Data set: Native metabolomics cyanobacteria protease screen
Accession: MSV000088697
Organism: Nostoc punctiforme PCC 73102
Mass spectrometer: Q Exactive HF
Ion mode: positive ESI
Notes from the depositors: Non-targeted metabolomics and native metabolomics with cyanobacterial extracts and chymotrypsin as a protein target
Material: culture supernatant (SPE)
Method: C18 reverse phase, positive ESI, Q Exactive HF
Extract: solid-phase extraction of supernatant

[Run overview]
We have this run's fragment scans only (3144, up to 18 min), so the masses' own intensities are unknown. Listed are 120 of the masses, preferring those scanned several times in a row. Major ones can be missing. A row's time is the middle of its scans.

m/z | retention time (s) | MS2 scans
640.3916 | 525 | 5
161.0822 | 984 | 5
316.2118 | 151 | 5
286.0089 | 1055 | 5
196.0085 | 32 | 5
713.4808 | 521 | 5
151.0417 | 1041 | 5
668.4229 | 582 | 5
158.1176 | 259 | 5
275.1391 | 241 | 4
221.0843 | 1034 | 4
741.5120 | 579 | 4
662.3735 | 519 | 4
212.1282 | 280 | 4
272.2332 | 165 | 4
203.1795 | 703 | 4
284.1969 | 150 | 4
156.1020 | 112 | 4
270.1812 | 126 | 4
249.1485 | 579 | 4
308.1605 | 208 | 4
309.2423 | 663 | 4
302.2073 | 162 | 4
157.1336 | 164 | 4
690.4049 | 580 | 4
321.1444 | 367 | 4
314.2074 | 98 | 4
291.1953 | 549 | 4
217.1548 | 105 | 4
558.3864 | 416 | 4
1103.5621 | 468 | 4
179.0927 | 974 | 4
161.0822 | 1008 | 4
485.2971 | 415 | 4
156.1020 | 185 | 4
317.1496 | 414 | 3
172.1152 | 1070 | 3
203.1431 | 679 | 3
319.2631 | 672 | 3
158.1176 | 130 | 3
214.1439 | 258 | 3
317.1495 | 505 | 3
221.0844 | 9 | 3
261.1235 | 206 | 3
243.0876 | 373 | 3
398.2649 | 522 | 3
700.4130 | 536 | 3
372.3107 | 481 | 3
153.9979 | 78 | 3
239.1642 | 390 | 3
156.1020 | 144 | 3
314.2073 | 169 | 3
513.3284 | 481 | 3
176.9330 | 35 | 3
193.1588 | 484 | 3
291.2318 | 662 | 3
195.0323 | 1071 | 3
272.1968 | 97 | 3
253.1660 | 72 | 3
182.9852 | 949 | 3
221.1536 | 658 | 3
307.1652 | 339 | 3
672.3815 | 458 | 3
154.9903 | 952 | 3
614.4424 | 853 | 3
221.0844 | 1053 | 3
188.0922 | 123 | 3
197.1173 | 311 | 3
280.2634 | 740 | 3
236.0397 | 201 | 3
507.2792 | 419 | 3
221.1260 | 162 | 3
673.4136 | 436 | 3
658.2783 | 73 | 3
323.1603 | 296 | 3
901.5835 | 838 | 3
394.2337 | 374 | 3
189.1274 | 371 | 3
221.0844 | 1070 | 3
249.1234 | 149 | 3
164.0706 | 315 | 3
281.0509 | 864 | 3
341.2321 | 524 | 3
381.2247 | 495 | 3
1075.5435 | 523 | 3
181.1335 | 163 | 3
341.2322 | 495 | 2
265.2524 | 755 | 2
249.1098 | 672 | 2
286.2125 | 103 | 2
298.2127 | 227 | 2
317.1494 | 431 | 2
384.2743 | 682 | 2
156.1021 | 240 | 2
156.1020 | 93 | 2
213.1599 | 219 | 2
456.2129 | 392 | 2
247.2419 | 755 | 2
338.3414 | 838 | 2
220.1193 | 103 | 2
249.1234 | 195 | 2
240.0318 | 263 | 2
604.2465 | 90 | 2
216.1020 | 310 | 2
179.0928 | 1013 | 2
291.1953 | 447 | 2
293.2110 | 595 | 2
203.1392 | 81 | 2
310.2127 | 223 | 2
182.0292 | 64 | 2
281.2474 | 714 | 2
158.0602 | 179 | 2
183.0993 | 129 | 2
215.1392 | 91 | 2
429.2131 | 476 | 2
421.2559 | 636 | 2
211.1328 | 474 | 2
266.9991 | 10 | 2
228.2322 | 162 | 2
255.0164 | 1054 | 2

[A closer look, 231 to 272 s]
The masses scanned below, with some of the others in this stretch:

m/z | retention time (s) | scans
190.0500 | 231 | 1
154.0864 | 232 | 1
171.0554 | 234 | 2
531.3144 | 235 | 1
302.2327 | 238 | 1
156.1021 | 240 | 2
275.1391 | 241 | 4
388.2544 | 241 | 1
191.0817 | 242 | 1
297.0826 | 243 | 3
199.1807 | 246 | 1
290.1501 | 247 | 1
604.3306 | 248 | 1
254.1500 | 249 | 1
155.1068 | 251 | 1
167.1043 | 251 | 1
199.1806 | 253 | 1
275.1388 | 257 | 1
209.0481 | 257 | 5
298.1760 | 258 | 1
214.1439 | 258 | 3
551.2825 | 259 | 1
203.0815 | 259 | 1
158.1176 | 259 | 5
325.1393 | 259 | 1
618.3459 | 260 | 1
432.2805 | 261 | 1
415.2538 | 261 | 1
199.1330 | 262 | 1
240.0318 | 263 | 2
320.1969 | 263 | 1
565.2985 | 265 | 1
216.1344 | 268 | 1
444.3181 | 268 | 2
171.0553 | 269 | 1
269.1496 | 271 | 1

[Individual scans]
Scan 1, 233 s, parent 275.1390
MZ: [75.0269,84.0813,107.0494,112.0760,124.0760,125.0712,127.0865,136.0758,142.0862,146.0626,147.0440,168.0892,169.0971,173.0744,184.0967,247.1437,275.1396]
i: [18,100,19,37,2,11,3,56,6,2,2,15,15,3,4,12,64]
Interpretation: Composition C15H19N2O3+; not identified further.
Peak assignments:
- 275.1396 C15H19N2O3+ (precursor)
- 247.1437 C14H19N2O2+
- 169.0971 C8H13N2O2+
- 168.0892 C8H12N2O2+•
- 142.0862 C7H12NO2+
- 136.0758 C8H10NO+
- 125.0712 C6H9N2O+
- 112.0760 C6H10NO+
- 107.0494 C7H7O+
- 84.0813 C5H10N+

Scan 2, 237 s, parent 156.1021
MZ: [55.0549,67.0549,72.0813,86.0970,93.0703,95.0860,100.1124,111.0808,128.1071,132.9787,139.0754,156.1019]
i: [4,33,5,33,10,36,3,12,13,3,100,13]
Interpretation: Composition C8H14NO2+; not identified further.
Peak assignments:
- 156.1019 C8H14NO2+ (precursor)
- 139.0754 C8H11O2+
- 111.0808 C7H11O+
- 95.0860 C7H11+
- 93.0703 C7H9+
- 67.0549 C5H7+

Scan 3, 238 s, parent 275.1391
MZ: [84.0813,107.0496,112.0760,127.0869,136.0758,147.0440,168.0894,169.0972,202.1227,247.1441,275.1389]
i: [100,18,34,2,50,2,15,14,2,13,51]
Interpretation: Composition C15H19N2O3+; not identified further.
Peak assignments:
- 275.1389 C15H19N2O3+ (precursor)
- 247.1441 C14H19N2O2+
- 169.0972 C8H13N2O2+
- 168.0894 C8H12N2O2+•
- 136.0758 C8H10NO+
- 112.0760 C6H10NO+
- 107.0496 C7H7O+
- 84.0813 C5H10N+

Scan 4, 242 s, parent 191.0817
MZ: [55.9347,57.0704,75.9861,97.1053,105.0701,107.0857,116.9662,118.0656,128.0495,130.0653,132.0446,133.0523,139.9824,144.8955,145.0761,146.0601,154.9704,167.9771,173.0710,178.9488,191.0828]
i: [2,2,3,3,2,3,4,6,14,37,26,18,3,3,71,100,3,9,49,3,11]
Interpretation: C10H11N2O2+; most likely C10H10N2O2 as [M+H]+. No structure assigned.
Peak assignments:
- 191.0828 C10H11N2O2+ (precursor)
- 173.0710 C10H9N2O+
- 146.0601 C9H8NO+
- 145.0761 C9H9N2+
- 133.0523 C8H7NO+•
- 132.0446 C8H6NO+
- 130.0653 C9H8N+
- 128.0495 C9H6N+
- 118.0656 C8H8N+
Chance of each structure for C10H10N2O2 [M+H]+:
- 0.19 2-(1-hydroxyindol-3-yl)acetamide, NC(=O)Cc1cn(O)c2ccccc12
- 0.08 2-hydroxy-2-(1H-indol-3-yl)acetamide, NC(=O)C(O)c1c[nH]c2ccccc12
- 0.03 O=C1CC2(O)c3ccccc3NC2N1 (in silico)
- 0.70 something else

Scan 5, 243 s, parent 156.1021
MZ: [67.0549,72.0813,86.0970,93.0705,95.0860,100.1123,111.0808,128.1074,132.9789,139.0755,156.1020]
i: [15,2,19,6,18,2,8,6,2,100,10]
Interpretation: Composition C8H14NO2+; not identified further.
Peak assignments:
- 156.1020 C8H14NO2+ (precursor)
- 139.0755 C8H11O2+
- 111.0808 C7H11O+
- 95.0860 C7H11+
- 93.0705 C7H9+
- 67.0549 C5H7+

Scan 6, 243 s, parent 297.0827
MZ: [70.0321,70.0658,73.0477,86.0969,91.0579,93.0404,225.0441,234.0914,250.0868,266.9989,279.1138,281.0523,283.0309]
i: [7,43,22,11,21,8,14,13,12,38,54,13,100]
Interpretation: Probably not a sample metabolite as such: iron adduct ion, FeC10H25O4S+.

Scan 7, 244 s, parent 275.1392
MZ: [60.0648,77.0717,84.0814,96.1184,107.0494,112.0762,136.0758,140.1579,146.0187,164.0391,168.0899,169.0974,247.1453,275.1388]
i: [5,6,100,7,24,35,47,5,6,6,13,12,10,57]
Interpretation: C15H19N2O3+; most likely C15H18N2O3 as [M+H]+. No structure assigned.
Peak assignments:
- 275.1388 C15H19N2O3+ (precursor)
- 247.1453 C14H19N2O2+
- 169.0974 C8H13N2O2+
- 168.0899 C8H12N2O2+•
- 136.0758 C8H10NO+
- 112.0762 C6H10NO+
- 107.0494 C7H7O+
- 84.0814 C5H10N+
- 77.0717 C2H9N2O+
Chance of each structure for C15H18N2O3 [M+H]+:
- 0.47 O=C1NC(Cc2ccc(O)cc2)C(=O)N2CCCCC12
- 0.53 something else

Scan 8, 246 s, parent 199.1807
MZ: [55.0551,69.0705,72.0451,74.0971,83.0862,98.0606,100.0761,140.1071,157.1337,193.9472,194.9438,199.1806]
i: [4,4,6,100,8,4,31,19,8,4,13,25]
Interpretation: C11H23N2O+; most likely C11H22N2O as [M+H]+. No structure assigned. Class: Organic carbonic acids and derivatives.
Peak assignments:
- 199.1806 C11H23N2O+ (precursor)
- 157.1337 C8H17N2O+
- 140.1071 C8H14NO+
- 100.0761 C5H10NO+
- 83.0862 C6H11+
- 74.0971 C4H12N+
- 72.0451 C3H6NO+
- 69.0705 C5H9+
- 55.0551 C4H7+
Chance of each structure for C11H22N2O [M+H]+:
- 0.20 3-cyclohexyl-1,1-diethylurea, CCN(CC)C(=O)NC1CCCCC1
- 0.80 something else

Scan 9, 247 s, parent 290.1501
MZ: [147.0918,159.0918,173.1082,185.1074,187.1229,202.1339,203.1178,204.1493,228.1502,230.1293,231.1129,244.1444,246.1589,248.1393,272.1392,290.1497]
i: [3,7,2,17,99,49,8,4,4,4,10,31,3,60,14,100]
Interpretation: C15H20N3O3+; most likely C15H19N3O3 as [M+H]+. No structure assigned.
Peak assignments:
- 290.1497 C15H20N3O3+ (precursor)
- 272.1392 C15H18N3O2+
- 248.1393 C13H18N3O2+
- 244.1444 C14H18N3O+
- 231.1129 C13H15N2O2+
- 228.1502 C14H18N3+
- 203.1178 C12H15N2O+
- 202.1339 C12H16N3+
- 187.1229 C12H15N2+
- 185.1074 C12H13N2+
- 159.0918 C10H11N2+

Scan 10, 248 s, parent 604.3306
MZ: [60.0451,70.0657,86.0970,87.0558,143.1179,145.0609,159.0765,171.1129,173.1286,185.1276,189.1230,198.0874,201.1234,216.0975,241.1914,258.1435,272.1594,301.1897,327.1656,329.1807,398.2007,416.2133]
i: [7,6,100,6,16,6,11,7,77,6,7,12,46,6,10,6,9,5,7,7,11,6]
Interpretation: Small ions: 173.1286 C8H17N2O2+, 171.1129 C8H15N2O2+, 159.0765 C6H11N2O3+, 145.0609 C5H9N2O3+, 143.1179 C7H15N2O+, 87.0558 C3H7N2O+, 86.0970 C5H12N+, 70.0657 C4H8N+. Often a marker: 86.0970 (leucine or isoleucine immonium); isomers are possible.

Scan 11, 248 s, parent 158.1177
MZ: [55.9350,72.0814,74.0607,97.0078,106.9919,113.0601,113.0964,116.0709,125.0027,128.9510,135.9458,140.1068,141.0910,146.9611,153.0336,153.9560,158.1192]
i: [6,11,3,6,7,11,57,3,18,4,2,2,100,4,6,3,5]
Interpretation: Composition C8H16NO2+; not identified further.
Peak assignments:
- 158.1192 C8H16NO2+ (precursor)
- 141.0910 C8H13O2+
- 113.0964 C7H13O+
- 113.0601 C6H9O2+
- 72.0814 C4H10N+

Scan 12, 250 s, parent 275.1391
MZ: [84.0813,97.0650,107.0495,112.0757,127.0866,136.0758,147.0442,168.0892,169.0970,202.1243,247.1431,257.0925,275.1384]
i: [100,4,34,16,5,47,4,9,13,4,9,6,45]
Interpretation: Composition C15H19N2O3+; not identified further.
Peak assignments:
- 275.1384 C15H19N2O3+ (precursor)
- 169.0970 C8H13N2O2+
- 136.0758 C8H10NO+
- 127.0866 C6H11N2O+
- 112.0757 C6H10NO+
- 107.0495 C7H7O+
- 97.0650 C6H9O+
- 84.0813 C5H10N+

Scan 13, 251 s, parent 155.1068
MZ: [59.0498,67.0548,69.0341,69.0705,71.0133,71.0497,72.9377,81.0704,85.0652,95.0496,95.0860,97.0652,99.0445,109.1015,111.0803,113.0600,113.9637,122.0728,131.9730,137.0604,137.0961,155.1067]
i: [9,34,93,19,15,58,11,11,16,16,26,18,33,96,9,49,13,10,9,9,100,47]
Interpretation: C9H15O2+; most likely C9H14O2 as [M+H]+. No structure assigned.
Peak assignments:
- 155.1067 C9H15O2+ (precursor)
- 137.0961 C9H13O+
- 113.0600 C6H9O2+
- 111.0803 C7H11O+
- 109.1015 C8H13+
- 99.0445 C5H7O2+
- 97.0652 C6H9O+
- 95.0860 C7H11+
- 95.0496 C6H7O+
- 85.0652 C5H9O+
- 81.0704 C6H9+
- 71.0497 C4H7O+
- 71.0133 C3H3O2+
- 69.0705 C5H9+
- 69.0341 C4H5O+
- 67.0548 C5H7+
- 59.0498 C3H7O+
Chance of each structure for C9H14O2 [M+H]+:
- 0.13 CC1CC(=O)C=C(C(C)C)O1 (in silico)
- 0.07 5-hydroxy-2-methylocta-4,6-dien-3-one, CC=CC(O)=CC(=O)C(C)C
- 0.04 non-2-ene-4,6-dione, CC=CC(=O)CC(=O)CCC
- 0.76 something else

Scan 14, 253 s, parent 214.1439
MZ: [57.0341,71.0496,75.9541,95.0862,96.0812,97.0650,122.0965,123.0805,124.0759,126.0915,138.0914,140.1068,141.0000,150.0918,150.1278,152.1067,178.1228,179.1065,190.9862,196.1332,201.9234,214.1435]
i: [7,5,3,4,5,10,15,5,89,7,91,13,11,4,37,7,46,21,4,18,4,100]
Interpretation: Composition C11H20NO3+; not identified further.
Peak assignments:
- 214.1435 C11H20NO3+ (precursor)
- 196.1332 C11H18NO2+
- 179.1065 C11H15O2+
- 178.1228 C11H16NO+
- 152.1067 C9H14NO+
- 150.1278 C10H16N+
- 150.0918 C9H12NO+
- 140.1068 C8H14NO+
- 138.0914 C8H12NO+
- 126.0915 C7H12NO+
- 124.0759 C7H10NO+
- 123.0805 C8H11O+
- 122.0965 C8H12N+
- 97.0650 C6H9O+
- 96.0812 C6H10N+
- 95.0862 C7H11+
- 71.0496 C4H7O+
- 57.0341 C3H5O+

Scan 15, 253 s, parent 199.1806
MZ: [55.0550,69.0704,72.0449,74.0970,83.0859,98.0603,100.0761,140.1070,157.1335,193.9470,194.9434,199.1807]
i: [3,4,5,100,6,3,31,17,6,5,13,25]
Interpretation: C11H23N2O+; most likely C11H22N2O as [M+H]+. No structure assigned. Class: Organic carbonic acids and derivatives.
Peak assignments:
- 199.1807 C11H23N2O+ (precursor)
- 157.1335 C8H17N2O+
- 140.1070 C8H14NO+
- 100.0761 C5H10NO+
- 83.0859 C6H11+
- 74.0970 C4H12N+
- 72.0449 C3H6NO+
- 69.0704 C5H9+
Chance of each structure for C11H22N2O [M+H]+:
- 0.20 3-cyclohexyl-1,1-diethylurea, CCN(CC)C(=O)NC1CCCCC1
- 0.80 something else

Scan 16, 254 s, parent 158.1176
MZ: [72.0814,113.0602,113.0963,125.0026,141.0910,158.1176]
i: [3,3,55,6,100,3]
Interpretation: Composition C8H16NO2+; not identified further.
Peak assignments:
- 158.1176 C8H16NO2+ (precursor)
- 141.0910 C8H13O2+
- 113.0963 C7H13O+

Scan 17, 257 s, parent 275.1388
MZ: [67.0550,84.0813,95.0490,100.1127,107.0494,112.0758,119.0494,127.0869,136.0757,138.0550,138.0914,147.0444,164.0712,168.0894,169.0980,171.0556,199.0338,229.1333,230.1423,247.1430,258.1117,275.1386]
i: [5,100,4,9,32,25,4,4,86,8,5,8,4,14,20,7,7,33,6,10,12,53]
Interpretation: C15H19N2O3+; most likely C15H18N2O3 as [M+H]+. No structure assigned.
Peak assignments:
- 275.1386 C15H19N2O3+ (precursor)
- 229.1333 C14H17N2O+
- 171.0556 C10H7N2O+
- 169.0980 C8H13N2O2+
- 168.0894 C8H12N2O2+•
- 164.0712 C9H10NO2+
- 147.0444 C9H7O2+
- 138.0914 C8H12NO+
- 138.0550 C7H8NO2+
- 136.0757 C8H10NO+
- 127.0869 C6H11N2O+
- 119.0494 C8H7O+
- 112.0758 C6H10NO+
- 107.0494 C7H7O+
- 100.1127 C6H14N+
- 95.0490 C6H7O+
- 84.0813 C5H10N+
- 67.0550 C5H7+
Chance of each structure for C15H18N2O3 [M+H]+:
- 0.47 O=C1NC(Cc2ccc(O)cc2)C(=O)N2CCCCC12
- 0.53 something else

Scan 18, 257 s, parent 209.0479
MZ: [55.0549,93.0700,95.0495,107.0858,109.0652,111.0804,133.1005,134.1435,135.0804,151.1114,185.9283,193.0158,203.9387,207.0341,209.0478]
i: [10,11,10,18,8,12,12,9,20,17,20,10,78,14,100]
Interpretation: Likely inorganic or metal-containing ion. This scan alone may not settle the call.

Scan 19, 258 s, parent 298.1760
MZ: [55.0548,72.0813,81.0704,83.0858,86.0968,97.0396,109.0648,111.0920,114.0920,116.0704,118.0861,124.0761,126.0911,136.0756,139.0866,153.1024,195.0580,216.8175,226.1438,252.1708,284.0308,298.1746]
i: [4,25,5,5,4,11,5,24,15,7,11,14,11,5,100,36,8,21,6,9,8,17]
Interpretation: C14H24N3O4+; most likely C14H23N3O4 as [M+H]+. No structure assigned.
Peak assignments:
- 298.1746 C14H24N3O4+ (precursor)
- 252.1708 C13H22N3O2+
- 226.1438 C12H20NO3+
- 153.1024 C8H13N2O+
- 139.0866 C7H11N2O+
- 136.0756 C8H10NO+
- 126.0911 C7H12NO+
- 124.0761 C7H10NO+
- 118.0861 C5H12NO2+
- 116.0704 C5H10NO2+
- 114.0920 C6H12NO+
- 111.0920 C6H11N2+
- 109.0648 C7H9O+
- 97.0396 C4H5N2O+
- 83.0858 C6H11+
- 81.0704 C6H9+
- 72.0813 C4H10N+

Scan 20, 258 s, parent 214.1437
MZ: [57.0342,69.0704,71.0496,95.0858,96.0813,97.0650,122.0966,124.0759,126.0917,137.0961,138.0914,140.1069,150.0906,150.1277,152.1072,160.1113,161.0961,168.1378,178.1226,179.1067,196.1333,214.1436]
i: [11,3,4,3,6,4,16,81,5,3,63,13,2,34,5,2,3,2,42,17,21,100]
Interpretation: Composition C11H20NO3+; not identified further.
Peak assignments:
- 214.1436 C11H20NO3+ (precursor)
- 196.1333 C11H18NO2+
- 179.1067 C11H15O2+
- 178.1226 C11H16NO+
- 161.0961 C11H13O+
- 152.1072 C9H14NO+
- 150.1277 C10H16N+
- 140.1069 C8H14NO+
- 138.0914 C8H12NO+
- 126.0917 C7H12NO+
- 124.0759 C7H10NO+
- 122.0966 C8H12N+
- 97.0650 C6H9O+
- 96.0813 C6H10N+
- 71.0496 C4H7O+
- 57.0342 C3H5O+

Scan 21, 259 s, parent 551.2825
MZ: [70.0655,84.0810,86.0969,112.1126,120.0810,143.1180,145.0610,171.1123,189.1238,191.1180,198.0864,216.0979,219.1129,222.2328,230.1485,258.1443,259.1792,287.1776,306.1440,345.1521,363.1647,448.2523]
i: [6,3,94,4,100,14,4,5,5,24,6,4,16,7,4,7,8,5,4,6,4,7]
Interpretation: Small ions: 143.1180 C7H15N2O+, 120.0810 C8H10N+, 86.0969 C5H12N+, 70.0655 C4H8N+. Often a marker: 120.0810 (phenylalanine immonium), 86.0969 (leucine or isoleucine immonium); isomers are possible. Candidate ion formulas, none certain: C25H39N6O8+, score 0.14.

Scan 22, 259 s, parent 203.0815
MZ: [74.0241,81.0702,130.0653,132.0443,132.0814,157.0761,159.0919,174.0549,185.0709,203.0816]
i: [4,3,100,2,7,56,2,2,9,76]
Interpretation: Composition C11H11N2O2+; not identified further.
Peak assignments:
- 203.0816 C11H11N2O2+ (precursor)
- 185.0709 C11H9N2O+
- 157.0761 C10H9N2+
- 132.0814 C9H10N+
- 130.0653 C9H8N+
Chance of each structure for C11H10N2O2 [M+H]+:
- 0.11 Imino-tryptophan, N=C(Cc1c[nH]c2ccccc12)C(=O)O
- 0.89 something else

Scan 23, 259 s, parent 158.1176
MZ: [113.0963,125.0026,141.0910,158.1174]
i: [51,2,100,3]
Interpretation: Composition C8H16NO2+; not identified further.
Peak assignments:
- 158.1174 C8H16NO2+ (precursor)
- 141.0910 C8H13O2+
- 113.0963 C7H13O+

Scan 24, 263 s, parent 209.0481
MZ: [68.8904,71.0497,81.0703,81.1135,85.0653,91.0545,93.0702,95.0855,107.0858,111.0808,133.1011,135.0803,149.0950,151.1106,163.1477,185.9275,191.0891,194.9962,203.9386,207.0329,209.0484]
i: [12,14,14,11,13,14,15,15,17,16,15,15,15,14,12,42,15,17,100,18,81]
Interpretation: Likely inorganic or metal-containing ion. This scan alone may not settle the call.

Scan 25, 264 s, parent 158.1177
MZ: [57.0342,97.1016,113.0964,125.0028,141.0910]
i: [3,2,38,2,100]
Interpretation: Composition C8H16NO2+; not identified further.
Peak assignments:
- 141.0910 C8H13O2+
- 113.0964 C7H13O+

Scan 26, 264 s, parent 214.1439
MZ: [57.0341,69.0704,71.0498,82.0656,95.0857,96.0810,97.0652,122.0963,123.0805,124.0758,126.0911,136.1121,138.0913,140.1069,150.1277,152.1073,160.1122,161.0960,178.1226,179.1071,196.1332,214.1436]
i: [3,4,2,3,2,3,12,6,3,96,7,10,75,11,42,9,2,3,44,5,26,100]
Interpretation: Composition C11H20NO3+; not identified further.
Peak assignments:
- 214.1436 C11H20NO3+ (precursor)
- 196.1332 C11H18NO2+
- 179.1071 C11H15O2+
- 178.1226 C11H16NO+
- 152.1073 C9H14NO+
- 150.1277 C10H16N+
- 140.1069 C8H14NO+
- 138.0913 C8H12NO+
- 136.1121 C9H14N+
- 126.0911 C7H12NO+
- 124.0758 C7H10NO+
- 122.0963 C8H12N+
- 97.0652 C6H9O+

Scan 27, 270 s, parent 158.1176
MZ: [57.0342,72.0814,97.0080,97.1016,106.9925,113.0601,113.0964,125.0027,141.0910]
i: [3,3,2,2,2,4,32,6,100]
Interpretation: Composition C8H16NO2+; not identified further.
Peak assignments:
- 141.0910 C8H13O2+
- 113.0964 C7H13O+

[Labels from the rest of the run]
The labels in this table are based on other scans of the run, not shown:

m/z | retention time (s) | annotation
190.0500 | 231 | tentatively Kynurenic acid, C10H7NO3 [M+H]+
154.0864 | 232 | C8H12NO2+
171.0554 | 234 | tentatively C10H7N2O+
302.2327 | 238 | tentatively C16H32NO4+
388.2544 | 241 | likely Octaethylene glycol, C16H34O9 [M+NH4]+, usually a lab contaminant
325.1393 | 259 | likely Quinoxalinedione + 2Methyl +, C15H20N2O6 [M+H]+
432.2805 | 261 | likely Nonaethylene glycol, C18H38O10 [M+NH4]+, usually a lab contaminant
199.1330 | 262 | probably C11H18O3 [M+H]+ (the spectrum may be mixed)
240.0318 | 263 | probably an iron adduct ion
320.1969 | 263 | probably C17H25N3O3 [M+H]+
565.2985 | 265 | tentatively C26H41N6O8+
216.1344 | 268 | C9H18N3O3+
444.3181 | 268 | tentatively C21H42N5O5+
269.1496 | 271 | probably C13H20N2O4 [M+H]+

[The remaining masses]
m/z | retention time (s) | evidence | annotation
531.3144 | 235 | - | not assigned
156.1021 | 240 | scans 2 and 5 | C8H14NO2+
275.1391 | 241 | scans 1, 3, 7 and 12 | probably C15H18N2O3 [M+H]+
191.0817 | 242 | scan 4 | probably C10H10N2O2 [M+H]+
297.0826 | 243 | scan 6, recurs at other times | probably an iron adduct ion (perhaps background, or a peak's tail)
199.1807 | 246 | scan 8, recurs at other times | probably C11H22N2O [M+H]+ (perhaps background, or a peak's tail)
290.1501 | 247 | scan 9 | probably C15H19N3O3 [M+H]+
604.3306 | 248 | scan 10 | not assigned
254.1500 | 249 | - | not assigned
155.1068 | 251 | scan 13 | probably C9H14O2 [M+H]+
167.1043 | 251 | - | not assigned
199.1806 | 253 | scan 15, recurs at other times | probably C11H22N2O [M+H]+ (perhaps background, or a peak's tail)
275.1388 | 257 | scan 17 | probably C15H18N2O3 [M+H]+
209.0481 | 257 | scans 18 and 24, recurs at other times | probably an inorganic or metal-containing ion (perhaps background, or a peak's tail)
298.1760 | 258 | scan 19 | probably C14H23N3O4 [M+H]+
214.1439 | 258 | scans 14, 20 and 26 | C11H20NO3+
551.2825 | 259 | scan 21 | not assigned
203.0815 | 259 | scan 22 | C11H11N2O2+
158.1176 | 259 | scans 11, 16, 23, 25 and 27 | C8H16NO2+
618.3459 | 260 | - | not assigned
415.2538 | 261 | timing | probably [M+H]+ of the molecule that gives 432.2805 (likely Nonaethylene glycol), usually a lab contaminant
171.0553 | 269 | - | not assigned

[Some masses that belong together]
- At 261 s, 2 masses probably come from one molecule, likely Nonaethylene glycol (C18H38O10), usually a lab contaminant: 432.2805 [M+NH4]+ and 415.2538 [M+H]+.